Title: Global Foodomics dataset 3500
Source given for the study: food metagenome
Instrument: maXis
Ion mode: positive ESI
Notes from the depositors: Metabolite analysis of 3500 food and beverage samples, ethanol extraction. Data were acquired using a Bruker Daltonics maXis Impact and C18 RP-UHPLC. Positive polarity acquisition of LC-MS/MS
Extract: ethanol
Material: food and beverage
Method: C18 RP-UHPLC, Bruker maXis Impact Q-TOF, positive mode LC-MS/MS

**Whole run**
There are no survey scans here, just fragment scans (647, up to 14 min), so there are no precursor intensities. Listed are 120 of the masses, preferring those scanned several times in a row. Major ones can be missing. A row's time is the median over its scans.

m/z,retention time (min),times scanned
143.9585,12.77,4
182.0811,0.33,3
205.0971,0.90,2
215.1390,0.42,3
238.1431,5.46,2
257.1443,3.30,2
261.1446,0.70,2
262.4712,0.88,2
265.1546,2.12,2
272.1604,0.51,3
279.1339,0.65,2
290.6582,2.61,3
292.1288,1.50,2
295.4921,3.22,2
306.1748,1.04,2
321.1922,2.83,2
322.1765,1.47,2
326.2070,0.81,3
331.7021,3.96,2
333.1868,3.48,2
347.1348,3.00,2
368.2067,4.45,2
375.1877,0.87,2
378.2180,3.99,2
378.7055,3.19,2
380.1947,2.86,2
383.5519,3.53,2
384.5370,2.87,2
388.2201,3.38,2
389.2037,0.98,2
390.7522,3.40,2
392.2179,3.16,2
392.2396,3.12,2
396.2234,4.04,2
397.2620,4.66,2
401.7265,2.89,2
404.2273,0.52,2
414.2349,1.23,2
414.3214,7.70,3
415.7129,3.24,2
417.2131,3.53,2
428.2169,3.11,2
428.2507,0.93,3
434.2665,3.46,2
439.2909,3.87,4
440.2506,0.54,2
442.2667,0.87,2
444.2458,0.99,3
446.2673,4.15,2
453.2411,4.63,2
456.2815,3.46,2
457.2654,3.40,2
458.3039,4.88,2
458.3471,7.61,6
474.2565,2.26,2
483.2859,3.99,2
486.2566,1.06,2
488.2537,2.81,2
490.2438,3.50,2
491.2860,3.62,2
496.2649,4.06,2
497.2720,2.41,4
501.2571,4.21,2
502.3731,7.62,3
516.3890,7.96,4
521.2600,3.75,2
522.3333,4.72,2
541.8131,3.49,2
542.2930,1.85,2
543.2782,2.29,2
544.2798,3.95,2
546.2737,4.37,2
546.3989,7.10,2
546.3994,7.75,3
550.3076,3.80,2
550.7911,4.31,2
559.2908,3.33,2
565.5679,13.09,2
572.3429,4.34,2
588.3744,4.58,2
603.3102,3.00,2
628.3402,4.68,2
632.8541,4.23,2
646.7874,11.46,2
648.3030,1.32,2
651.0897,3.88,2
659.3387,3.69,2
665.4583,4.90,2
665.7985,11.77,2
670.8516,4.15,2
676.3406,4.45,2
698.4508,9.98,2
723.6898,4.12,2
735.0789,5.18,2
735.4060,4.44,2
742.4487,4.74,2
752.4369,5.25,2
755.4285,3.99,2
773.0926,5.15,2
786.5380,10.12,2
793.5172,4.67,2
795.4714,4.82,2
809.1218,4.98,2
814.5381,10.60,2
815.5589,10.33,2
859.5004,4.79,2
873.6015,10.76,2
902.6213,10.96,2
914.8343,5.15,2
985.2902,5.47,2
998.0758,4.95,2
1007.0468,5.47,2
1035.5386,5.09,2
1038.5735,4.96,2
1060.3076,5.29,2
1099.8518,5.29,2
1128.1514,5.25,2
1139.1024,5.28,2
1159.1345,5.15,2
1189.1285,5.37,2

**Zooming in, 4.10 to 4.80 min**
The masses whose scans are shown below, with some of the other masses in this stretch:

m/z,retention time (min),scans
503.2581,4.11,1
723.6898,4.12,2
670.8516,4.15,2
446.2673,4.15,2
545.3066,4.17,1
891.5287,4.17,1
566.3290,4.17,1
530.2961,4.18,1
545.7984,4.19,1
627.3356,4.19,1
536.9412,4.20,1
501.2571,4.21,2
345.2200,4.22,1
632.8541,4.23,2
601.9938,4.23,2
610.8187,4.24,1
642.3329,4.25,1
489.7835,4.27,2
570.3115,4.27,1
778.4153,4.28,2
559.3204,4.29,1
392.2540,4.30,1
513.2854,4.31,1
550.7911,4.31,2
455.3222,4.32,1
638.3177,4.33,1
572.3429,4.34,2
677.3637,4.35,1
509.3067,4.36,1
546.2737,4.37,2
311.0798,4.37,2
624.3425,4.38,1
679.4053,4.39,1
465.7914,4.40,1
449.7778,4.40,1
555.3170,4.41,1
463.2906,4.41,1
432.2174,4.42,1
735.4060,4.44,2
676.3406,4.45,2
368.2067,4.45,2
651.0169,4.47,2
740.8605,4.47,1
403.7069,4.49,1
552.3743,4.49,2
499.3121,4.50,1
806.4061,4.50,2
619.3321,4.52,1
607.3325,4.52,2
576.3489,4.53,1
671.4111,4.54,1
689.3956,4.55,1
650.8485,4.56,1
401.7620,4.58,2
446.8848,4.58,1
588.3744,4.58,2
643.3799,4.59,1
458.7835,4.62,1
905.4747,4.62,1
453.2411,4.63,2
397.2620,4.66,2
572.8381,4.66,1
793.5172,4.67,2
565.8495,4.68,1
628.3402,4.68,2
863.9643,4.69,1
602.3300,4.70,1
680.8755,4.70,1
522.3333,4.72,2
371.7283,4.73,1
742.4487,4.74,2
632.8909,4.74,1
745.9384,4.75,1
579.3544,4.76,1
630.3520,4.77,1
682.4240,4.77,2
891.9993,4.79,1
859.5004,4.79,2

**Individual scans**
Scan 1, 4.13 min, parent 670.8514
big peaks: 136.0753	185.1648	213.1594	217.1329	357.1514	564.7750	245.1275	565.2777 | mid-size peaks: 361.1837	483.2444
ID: No confident formula. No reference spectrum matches.

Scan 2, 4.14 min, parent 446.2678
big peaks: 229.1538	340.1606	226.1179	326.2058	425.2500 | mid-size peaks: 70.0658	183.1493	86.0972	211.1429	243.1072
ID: By mass alone: 86.0972 C5H12N+, 70.0658 C4H8N+. Often a marker: 86.0972 (leucine or isoleucine immonium), 70.0658 (proline immonium); isomers are possible. No confident formula. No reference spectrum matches.

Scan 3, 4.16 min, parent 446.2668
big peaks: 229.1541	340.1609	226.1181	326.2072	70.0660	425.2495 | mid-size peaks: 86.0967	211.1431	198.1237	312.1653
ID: By mass alone: 86.0967 C5H12N+. Often a marker: 86.0967 (leucine or isoleucine immonium); isomers are possible. No confident formula. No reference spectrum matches.

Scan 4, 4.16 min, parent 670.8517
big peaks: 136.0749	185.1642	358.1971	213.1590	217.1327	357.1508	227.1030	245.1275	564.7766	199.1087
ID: No confident formula. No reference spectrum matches.

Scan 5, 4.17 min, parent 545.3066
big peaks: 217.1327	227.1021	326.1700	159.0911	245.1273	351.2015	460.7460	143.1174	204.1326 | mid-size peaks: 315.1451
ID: Ion C27H41N6O6+, likely [M+H]+ of C27H40N6O6; structure open. This scan alone may not settle the call. Estimated probability 0.78.
Candidates for C27H40N6O6 [M+H]+, with the chance of each: CC(C)CC(NC(=O)C(NC(=O)C(CCC(N)=O)NC(=O)C(N)Cc1c[nH]c2ccccc12)C(C)C)C(=O)O (in silico) (0.09); CCC(C)C(NC(=O)C(NC(=O)C(CCC(N)=O)NC(=O)C(N)Cc1c[nH]c2ccccc12)C(C)C)C(=O)O (in silico) (0.05); none of these (0.86)
Annotated peaks: 351.2015: C17H27N4O4+; 326.1700: C15H24N3O5+; 315.1451: C16H19N4O3+; 245.1273: C14H17N2O2+; 227.1021: C10H15N2O4+; 217.1327: C13H17N2O+; 159.0911: C10H11N2+; 143.1174: C7H15N2O+

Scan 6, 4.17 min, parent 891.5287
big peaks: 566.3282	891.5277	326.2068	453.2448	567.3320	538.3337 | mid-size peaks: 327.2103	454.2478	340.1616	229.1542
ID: Tentatively CCC(C)C(NC(=O)C(CC(N)=O)NC(=O)C(CCC(N)=O)NC(=O)C1CCCN1C(=O)C(N)CC(C)C)C(=O)N1CCCC1C(=O)N1CCCC1C(=O)NC(CC(C)C)C(=O)O or a related isomer (C42H70N10O11, [M+H]+). Estimated probability 0.51.
Candidates for C42H70N10O11 [M+H]+, with the chance of each: CCC(C)C(NC(=O)C(CC(N)=O)NC(=O)C(CCC(N)=O)NC(=O)C1CCCN1C(=O)C(N)CC(C)C)C(=O)N1CCCC1C(=O)N1CCCC1C(=O)NC(CC(C)C)C(=O)O (0.13); none of these (0.87)
Annotated peaks: 891.5277: C42H71N10O11+ precursor; 229.1542: C11H21N2O3+

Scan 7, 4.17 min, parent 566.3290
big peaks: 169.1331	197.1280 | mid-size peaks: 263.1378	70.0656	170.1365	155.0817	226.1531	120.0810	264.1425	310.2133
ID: By mass alone: 120.0810 C8H10N+, 70.0656 C4H8N+. Often a marker: 70.0656 (proline immonium); isomers are possible. No confident formula. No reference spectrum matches.

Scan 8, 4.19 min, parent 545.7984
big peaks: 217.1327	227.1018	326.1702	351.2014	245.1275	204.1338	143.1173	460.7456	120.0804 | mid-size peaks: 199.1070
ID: By mass alone: 120.0804 C8H10N+. Often a marker: 120.0804 (phenylalanine immonium); isomers are possible. No confident formula. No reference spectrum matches.

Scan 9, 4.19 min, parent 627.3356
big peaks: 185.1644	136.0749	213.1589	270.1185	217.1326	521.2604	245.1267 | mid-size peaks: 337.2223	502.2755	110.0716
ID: No confident formula. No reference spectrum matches.

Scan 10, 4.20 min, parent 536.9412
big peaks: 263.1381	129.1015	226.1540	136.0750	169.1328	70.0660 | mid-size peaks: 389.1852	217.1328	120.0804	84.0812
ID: By mass alone: 120.0804 C8H10N+, 84.0812 C5H10N+. Often a marker: 120.0804 (phenylalanine immonium), 84.0812 (lysine or pipecolate immonium); isomers are possible. No confident formula. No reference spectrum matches.

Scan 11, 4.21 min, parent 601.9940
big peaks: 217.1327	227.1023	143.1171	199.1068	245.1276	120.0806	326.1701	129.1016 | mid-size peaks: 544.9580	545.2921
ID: By mass alone: 120.0806 C8H10N+. Often a marker: 120.0806 (phenylalanine immonium); isomers are possible. No confident formula. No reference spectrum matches.

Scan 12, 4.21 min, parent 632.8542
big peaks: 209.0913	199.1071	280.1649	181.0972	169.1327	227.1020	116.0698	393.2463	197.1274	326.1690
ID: By mass alone: 116.0698 C5H10NO2+. No confident formula. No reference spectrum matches.

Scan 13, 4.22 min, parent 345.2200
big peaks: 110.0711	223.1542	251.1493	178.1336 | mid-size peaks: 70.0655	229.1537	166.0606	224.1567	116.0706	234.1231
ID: Probably not a sample metabolite as such: magnesium adduct ion, MgC13H34N2O5Na+. Estimated probability 0.51.

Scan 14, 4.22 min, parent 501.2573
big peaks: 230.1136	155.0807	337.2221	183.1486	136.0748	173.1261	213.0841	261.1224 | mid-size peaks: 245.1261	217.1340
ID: No confident formula. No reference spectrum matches.

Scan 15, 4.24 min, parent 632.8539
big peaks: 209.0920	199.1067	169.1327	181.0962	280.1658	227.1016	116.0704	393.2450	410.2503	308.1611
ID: By mass alone: 116.0704 C5H10NO2+. No confident formula. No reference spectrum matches.

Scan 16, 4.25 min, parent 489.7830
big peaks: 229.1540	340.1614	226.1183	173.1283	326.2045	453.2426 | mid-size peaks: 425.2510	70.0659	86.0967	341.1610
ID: By mass alone: 86.0967 C5H12N+, 70.0659 C4H8N+. Often a marker: 86.0967 (leucine or isoleucine immonium), 70.0659 (proline immonium); isomers are possible. No confident formula. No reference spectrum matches.

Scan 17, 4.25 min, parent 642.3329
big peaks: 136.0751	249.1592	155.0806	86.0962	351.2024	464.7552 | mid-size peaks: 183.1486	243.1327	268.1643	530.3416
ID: By mass alone: 86.0962 C5H12N+. Often a marker: 86.0962 (leucine or isoleucine immonium); isomers are possible. No confident formula. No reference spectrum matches.

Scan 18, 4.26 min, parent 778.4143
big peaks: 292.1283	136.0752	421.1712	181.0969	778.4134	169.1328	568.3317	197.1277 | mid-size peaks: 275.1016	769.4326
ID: Tentatively CCC(C)C(N)C(=O)NC(C(=O)NC(Cc1ccc(O)cc1)C(=O)N1CCCC1C(=O)NC(Cc1c[nH]c2ccccc12)C(=O)NC(C(=O)O)C(C)O)C(C)C or a related isomer (C40H55N7O9, [M+H]+). Estimated probability 0.51. Class: Polypeptides. This scan alone may not settle the call.
Candidates for C40H55N7O9 [M+H]+, with the chance of each: CCC(C)C(N)C(=O)NC(C(=O)NC(Cc1ccc(O)cc1)C(=O)N1CCCC1C(=O)NC(Cc1c[nH]c2ccccc12)C(=O)NC(C(=O)O)C(C)O)C(C)C (0.19); none of these (0.81)
Annotated peaks: 778.4134: C40H56N7O9+ precursor; 275.1016: C14H15N2O4+; 197.1277: C10H17N2O2+; 181.0969: C9H13N2O2+; 169.1328: C9H17N2O+; 136.0752: C8H10NO+

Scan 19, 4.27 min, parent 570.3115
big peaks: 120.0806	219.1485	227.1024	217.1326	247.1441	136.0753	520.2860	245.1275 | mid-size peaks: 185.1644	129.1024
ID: By mass alone: 129.1024 C6H13N2O+, 120.0806 C8H10N+. Often a marker: 120.0806 (phenylalanine immonium); isomers are possible. No confident formula. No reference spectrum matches.

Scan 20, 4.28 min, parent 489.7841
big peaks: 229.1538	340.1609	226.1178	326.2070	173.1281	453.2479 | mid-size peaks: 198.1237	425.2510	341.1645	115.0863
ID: By mass alone: 115.0863 C5H11N2O+. No confident formula. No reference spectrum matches.

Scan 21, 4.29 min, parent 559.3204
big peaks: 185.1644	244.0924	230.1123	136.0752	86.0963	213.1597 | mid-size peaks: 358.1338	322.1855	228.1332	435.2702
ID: By mass alone: 86.0963 C5H12N+. Often a marker: 86.0963 (leucine or isoleucine immonium); isomers are possible. No confident formula. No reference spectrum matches.

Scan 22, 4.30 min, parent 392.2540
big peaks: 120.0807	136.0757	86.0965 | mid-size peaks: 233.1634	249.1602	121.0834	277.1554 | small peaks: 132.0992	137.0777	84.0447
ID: Tentatively Phe-Leu-Ile, CCC(C)C(NC(=O)C(CC(C)C)NC(=O)C(N)Cc1ccccc1)C(=O)O or a related isomer (C21H33N3O4, [M+H]+). Estimated probability 0.52. Class: Polypeptides.
Annotated peaks: 277.1554: C15H21N2O3+; 249.1602: C14H21N2O2+; 233.1634: C14H21N2O+; 136.0757: C8H10NO+; 120.0807: C8H10N+; 86.0965: C5H12N+

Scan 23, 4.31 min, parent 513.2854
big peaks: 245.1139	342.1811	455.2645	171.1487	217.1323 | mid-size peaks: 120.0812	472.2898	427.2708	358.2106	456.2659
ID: Ion formula probably C26H37N6O5+. This spectrum alone may not be enough to confirm it. Estimated probability 0.59.
Candidates for C26H36N6O5 [M+H]+, with the chance of each: Angiotensin I/II (5-8), CCC(C)C(N)C(=O)NC(Cc1cnc[nH]1)C(=O)N1CCCC1C(=O)NC(Cc1ccccc1)C(=O)O (0.29); CC(C)CC(N)C(=O)NC(Cc1cnc[nH]1)C(=O)N1CCCC1C(=O)NC(Cc1ccccc1)C(=O)O (in silico) (0.03); none of these (0.68)
Annotated peaks: 455.2645: C25H35N4O4+ (loss of CH2N2O); 427.2708: C24H35N4O3+ (loss of C2H2N2O2); 358.2106: C20H28N3O3+; 342.1811: C19H24N3O3+; 217.1323: C13H17N2O+; 171.1487: C9H19N2O+; 120.0812: C8H10N+

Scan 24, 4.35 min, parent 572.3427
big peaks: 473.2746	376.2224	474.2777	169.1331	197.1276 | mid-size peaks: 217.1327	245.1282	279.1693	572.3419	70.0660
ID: Tentatively CC(C)CC(NC(=O)C(Cc1ccccc1)NC(=O)C1CCCN1C(=O)C1CCCN1C(=O)C(N)C(C)C)C(=O)O or a related isomer (C30H45N5O6, [M+H]+). Estimated probability 0.55. Class: Polypeptides.
Annotated peaks: 572.3419: C30H46N5O6+ precursor; 473.2746: C25H37N4O5+ (loss of C5H9NO); 376.2224: C20H30N3O4+; 279.1693: C15H23N2O3+; 245.1282: C14H17N2O2+; 217.1327: C13H17N2O+; 197.1276: C10H17N2O2+; 169.1331: C9H17N2O+

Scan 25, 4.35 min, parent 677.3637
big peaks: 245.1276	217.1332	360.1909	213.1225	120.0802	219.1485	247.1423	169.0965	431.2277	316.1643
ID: Likely CC(NC(=O)C(NC(=O)C(N)Cc1ccccc1)C(C)C)C(=O)N1CCCC1C(=O)NC(Cc1ccccc1)C(=O)N1CCCC1C(=O)O or a close isomer (C36H48N6O7, [M+H]+). Estimated probability 0.75. Class: Polypeptides.
Annotated peaks: 431.2277: C22H31N4O5+; 360.1909: C19H26N3O4+; 316.1643: C17H22N3O3+; 245.1276: C14H17N2O2+; 219.1485: C13H19N2O+; 217.1332: C13H17N2O+; 213.1225: C10H17N2O3+; 169.0965: C8H13N2O2+; 120.0802: C8H10N+

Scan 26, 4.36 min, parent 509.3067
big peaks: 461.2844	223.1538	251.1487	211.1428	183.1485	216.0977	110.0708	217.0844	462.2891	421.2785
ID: By mass alone: 110.0708 C5H8N3+. Often a marker: 110.0708 (histidine immonium); isomers are possible. No confident formula. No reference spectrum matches.

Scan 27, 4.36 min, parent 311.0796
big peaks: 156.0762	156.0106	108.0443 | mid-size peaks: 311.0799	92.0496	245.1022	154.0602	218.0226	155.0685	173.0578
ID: Likely Sulfadimethoxine, COc1cc(NS(=O)(=O)c2ccc(N)cc2)nc(OC)n1 (C12H14N4O4S, [M+H]+). Estimated probability 0.79. Class: Benzene and substituted derivatives.
Candidates for C12H14N4O4S [M+H]+, with the chance of each: Sulfadimethoxine, COc1cc(NS(=O)(=O)c2ccc(N)cc2)nc(OC)n1 (0.79); sulphamoprine, COc1cc(OC)nc(NS(=O)(=O)c2ccc(N)cc2)n1 (0.09); Sulfadoxine, COc1ncnc(NS(=O)(=O)c2ccc(N)cc2)c1OC (0.05); none of these (0.07)
Annotated peaks: 311.0799: C12H15N4O4S+ precursor; 245.1022: C12H13N4O2+ (loss of H2O2S); 218.0226: C6H8N3O4S+ from *S(=O)(=O)Nc1cc(OC)nc(OC)n1; 156.0762: C6H10N3O2+ from *Nc1cc(OC)nc(OC)n1; 156.0106: C6H6NO2S+ from *S(=O)(=O)c1ccc(N)cc1; 154.0602: C6H8N3O2+ from *Nc1cc(OC)nc(OC)n1; 108.0443: C6H6NO+; 92.0496: C6H6N+ from *c1ccc(N)cc1

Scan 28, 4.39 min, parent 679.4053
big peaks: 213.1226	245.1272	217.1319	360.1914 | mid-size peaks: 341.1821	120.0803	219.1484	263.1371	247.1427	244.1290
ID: By mass alone: 120.0803 C8H10N+. Often a marker: 120.0803 (phenylalanine immonium); isomers are possible. No confident formula. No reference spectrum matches.

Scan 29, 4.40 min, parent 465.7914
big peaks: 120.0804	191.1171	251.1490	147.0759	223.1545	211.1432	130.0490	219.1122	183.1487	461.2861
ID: By mass alone: 147.0759 C5H11N2O3+, 130.0490 C5H8NO3+, 120.0804 C8H10N+. Often a marker: 120.0804 (phenylalanine immonium); isomers are possible. No confident formula. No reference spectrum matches.

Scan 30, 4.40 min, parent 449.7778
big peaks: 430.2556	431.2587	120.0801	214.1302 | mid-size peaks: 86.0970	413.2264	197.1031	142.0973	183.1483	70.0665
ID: By mass alone: 120.0801 C8H10N+, 86.0970 C5H12N+. Often a marker: 120.0801 (phenylalanine immonium), 86.0970 (leucine or isoleucine immonium); isomers are possible. No confident formula. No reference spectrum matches.

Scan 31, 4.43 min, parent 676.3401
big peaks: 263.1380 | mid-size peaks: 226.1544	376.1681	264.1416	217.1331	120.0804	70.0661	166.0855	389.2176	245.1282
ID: By mass alone: 120.0804 C8H10N+. No confident formula. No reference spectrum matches.

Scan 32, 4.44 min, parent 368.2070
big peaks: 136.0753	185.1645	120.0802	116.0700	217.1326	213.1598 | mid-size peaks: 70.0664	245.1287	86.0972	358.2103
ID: By mass alone: 120.0802 C8H10N+, 116.0700 C5H10NO2+, 86.0972 C5H12N+. Often a marker: 120.0802 (phenylalanine immonium); isomers are possible. No confident formula. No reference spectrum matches.

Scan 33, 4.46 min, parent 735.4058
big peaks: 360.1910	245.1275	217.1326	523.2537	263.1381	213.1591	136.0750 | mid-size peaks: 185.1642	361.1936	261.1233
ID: Tentatively CC(C)CC(N)C(=O)NC(C(=O)NC(Cc1ccc(O)cc1)C(=O)N1CCCC1C(=O)NC(Cc1ccccc1)C(=O)N1CCCC1C(=O)O)C(C)C or a related isomer (C39H54N6O8, [M+H]+). Estimated probability 0.52. Class: Polypeptides.
Candidates for C39H54N6O8 [M+H]+, with the chance of each: CC(C)CC(N)C(=O)NC(C(=O)NC(Cc1ccc(O)cc1)C(=O)N1CCCC1C(=O)NC(Cc1ccccc1)C(=O)N1CCCC1C(=O)O)C(C)C (0.38); CCC(C)C(NC(=O)C(N)C(C)C)C(=O)NC(Cc1ccc(O)cc1)C(=O)N1CCCC1C(=O)NC(Cc1ccccc1)C(=O)N1CCCC1C(=O)O (in silico) (0.03); none of these (0.59)
Annotated peaks: 523.2537: C28H35N4O6+; 360.1910: C19H26N3O4+; 263.1381: C14H19N2O3+; 261.1233: C14H17N2O3+; 245.1275: C14H17N2O2+; 217.1326: C13H17N2O+; 213.1591: C11H21N2O2+; 185.1642: C10H21N2O+; 136.0750: C8H10NO+

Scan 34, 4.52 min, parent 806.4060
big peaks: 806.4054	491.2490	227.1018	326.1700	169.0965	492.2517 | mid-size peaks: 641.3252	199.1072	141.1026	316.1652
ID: Likely CC(N)C(=O)N1CCCC1C(=O)NC(Cc1ccccc1)C(=O)N1CCCC1C(=O)NC(CCC(=O)O)C(=O)NC(C(=O)NC(Cc1ccccc1)C(=O)O)C(C)C or a close isomer (C41H55N7O10, [M+H]+). Estimated probability 0.74. Class: Carboxylic acids and derivatives.
Annotated peaks: 806.4054: C41H56N7O10+ precursor; 491.2490: C24H35N4O7+; 316.1652: C17H22N3O3+; 227.1018: C10H15N2O4+; 199.1072: C9H15N2O3+; 169.0965: C8H13N2O2+; 141.1026: C7H13N2O+

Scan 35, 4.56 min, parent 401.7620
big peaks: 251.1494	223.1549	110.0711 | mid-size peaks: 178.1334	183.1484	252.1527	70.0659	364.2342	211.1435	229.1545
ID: By mass alone: 70.0659 C4H8N+. Often a marker: 70.0659 (proline immonium); isomers are possible. No confident formula. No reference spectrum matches.

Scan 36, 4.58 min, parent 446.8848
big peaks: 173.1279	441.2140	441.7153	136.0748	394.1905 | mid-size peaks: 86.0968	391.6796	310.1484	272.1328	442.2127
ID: By mass alone: 86.0968 C5H12N+. Often a marker: 86.0968 (leucine or isoleucine immonium); isomers are possible. No confident formula. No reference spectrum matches.

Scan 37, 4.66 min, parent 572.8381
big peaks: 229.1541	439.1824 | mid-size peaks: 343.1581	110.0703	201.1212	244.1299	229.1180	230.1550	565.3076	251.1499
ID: By mass alone: 110.0703 C5H8N3+. Often a marker: 110.0703 (histidine immonium); isomers are possible. No confident formula. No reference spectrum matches.

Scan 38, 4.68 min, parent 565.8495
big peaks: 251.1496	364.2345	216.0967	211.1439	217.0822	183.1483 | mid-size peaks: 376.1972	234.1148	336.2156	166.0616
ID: No confident formula. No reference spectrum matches.

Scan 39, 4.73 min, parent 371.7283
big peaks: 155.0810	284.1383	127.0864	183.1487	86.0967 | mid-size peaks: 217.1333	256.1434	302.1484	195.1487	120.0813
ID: By mass alone: 120.0813 C8H10N+, 86.0967 C5H12N+. Often a marker: 86.0967 (leucine or isoleucine immonium); isomers are possible. No confident formula. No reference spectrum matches.

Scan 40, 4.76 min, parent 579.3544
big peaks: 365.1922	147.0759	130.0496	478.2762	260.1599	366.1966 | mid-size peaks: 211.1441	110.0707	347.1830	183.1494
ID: By mass alone: 147.0759 C5H11N2O3+, 130.0496 C5H8NO3+, 110.0707 C5H8N3+. Often a marker: 110.0707 (histidine immonium); isomers are possible. No confident formula. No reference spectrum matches.

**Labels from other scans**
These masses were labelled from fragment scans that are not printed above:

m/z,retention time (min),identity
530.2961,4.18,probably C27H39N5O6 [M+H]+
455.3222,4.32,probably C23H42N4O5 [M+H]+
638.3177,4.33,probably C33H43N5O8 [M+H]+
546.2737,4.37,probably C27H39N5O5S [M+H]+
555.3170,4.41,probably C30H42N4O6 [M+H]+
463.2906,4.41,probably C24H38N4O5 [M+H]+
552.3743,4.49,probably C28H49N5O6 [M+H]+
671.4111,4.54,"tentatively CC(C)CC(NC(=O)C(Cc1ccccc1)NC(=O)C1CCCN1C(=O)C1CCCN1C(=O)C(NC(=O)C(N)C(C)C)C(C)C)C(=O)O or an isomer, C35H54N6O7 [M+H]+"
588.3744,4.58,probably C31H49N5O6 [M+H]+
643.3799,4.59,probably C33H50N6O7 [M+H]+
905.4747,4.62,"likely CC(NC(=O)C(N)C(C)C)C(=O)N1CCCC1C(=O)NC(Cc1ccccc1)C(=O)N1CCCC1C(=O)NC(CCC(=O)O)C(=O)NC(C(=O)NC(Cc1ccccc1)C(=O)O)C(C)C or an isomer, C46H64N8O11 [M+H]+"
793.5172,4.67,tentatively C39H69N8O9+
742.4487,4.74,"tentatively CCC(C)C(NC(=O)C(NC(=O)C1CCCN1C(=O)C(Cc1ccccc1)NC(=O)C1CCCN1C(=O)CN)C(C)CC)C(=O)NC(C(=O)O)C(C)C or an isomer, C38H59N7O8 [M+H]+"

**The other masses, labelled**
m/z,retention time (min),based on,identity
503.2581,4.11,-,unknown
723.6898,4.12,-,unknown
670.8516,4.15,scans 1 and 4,unknown
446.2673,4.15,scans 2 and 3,unknown
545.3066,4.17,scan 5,probably C27H40N6O6 [M+H]+
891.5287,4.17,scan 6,"tentatively CCC(C)C(NC(=O)C(CC(N)=O)NC(=O)C(CCC(N)=O)NC(=O)C1CCCN1C(=O)C(N)CC(C)C)C(=O)N1CCCC1C(=O)N1CCCC1C(=O)NC(CC(C)C)C(=O)O or an isomer, C42H70N10O11 [M+H]+"
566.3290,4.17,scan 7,unknown
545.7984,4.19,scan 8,unknown
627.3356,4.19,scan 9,unknown
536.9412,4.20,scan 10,unknown
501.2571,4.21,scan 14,unknown
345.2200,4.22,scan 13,probably a magnesium adduct ion
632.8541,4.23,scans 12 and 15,unknown
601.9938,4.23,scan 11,unknown
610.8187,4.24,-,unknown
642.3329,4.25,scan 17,unknown
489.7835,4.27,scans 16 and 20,unknown
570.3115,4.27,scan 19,unknown
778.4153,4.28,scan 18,"tentatively CCC(C)C(N)C(=O)NC(C(=O)NC(Cc1ccc(O)cc1)C(=O)N1CCCC1C(=O)NC(Cc1c[nH]c2ccccc12)C(=O)NC(C(=O)O)C(C)O)C(C)C or an isomer, C40H55N7O9 [M+H]+"
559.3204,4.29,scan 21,unknown
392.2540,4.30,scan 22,"tentatively Phe-Leu-Ile or an isomer, C21H33N3O4 [M+H]+"
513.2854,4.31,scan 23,tentatively C26H37N6O5+
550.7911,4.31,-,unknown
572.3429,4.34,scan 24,"tentatively CC(C)CC(NC(=O)C(Cc1ccccc1)NC(=O)C1CCCN1C(=O)C1CCCN1C(=O)C(N)C(C)C)C(=O)O or an isomer, C30H45N5O6 [M+H]+"
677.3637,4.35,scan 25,"likely CC(NC(=O)C(NC(=O)C(N)Cc1ccccc1)C(C)C)C(=O)N1CCCC1C(=O)NC(Cc1ccccc1)C(=O)N1CCCC1C(=O)O or an isomer, C36H48N6O7 [M+H]+"
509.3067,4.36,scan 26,unknown
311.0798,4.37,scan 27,"likely Sulfadimethoxine, C12H14N4O4S [M+H]+, often an added standard"
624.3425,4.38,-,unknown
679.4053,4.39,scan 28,unknown
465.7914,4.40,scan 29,unknown
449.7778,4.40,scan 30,unknown
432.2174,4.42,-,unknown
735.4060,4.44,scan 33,"tentatively CC(C)CC(N)C(=O)NC(C(=O)NC(Cc1ccc(O)cc1)C(=O)N1CCCC1C(=O)NC(Cc1ccccc1)C(=O)N1CCCC1C(=O)O)C(C)C or an isomer, C39H54N6O8 [M+H]+"
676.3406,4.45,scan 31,unknown
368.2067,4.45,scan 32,unknown
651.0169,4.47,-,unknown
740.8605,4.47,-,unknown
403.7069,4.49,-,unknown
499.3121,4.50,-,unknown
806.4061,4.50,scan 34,"likely CC(N)C(=O)N1CCCC1C(=O)NC(Cc1ccccc1)C(=O)N1CCCC1C(=O)NC(CCC(=O)O)C(=O)NC(C(=O)NC(Cc1ccccc1)C(=O)O)C(C)C or an isomer, C41H55N7O10 [M+H]+"
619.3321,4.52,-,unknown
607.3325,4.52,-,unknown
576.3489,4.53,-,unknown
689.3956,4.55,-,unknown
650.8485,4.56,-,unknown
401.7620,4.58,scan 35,unknown
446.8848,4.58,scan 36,unknown
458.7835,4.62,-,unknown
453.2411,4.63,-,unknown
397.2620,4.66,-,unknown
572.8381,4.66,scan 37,unknown
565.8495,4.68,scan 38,unknown
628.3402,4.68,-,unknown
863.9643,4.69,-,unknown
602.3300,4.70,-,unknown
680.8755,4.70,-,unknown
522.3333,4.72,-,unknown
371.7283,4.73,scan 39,unknown
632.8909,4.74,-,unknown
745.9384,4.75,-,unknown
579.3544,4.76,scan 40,unknown
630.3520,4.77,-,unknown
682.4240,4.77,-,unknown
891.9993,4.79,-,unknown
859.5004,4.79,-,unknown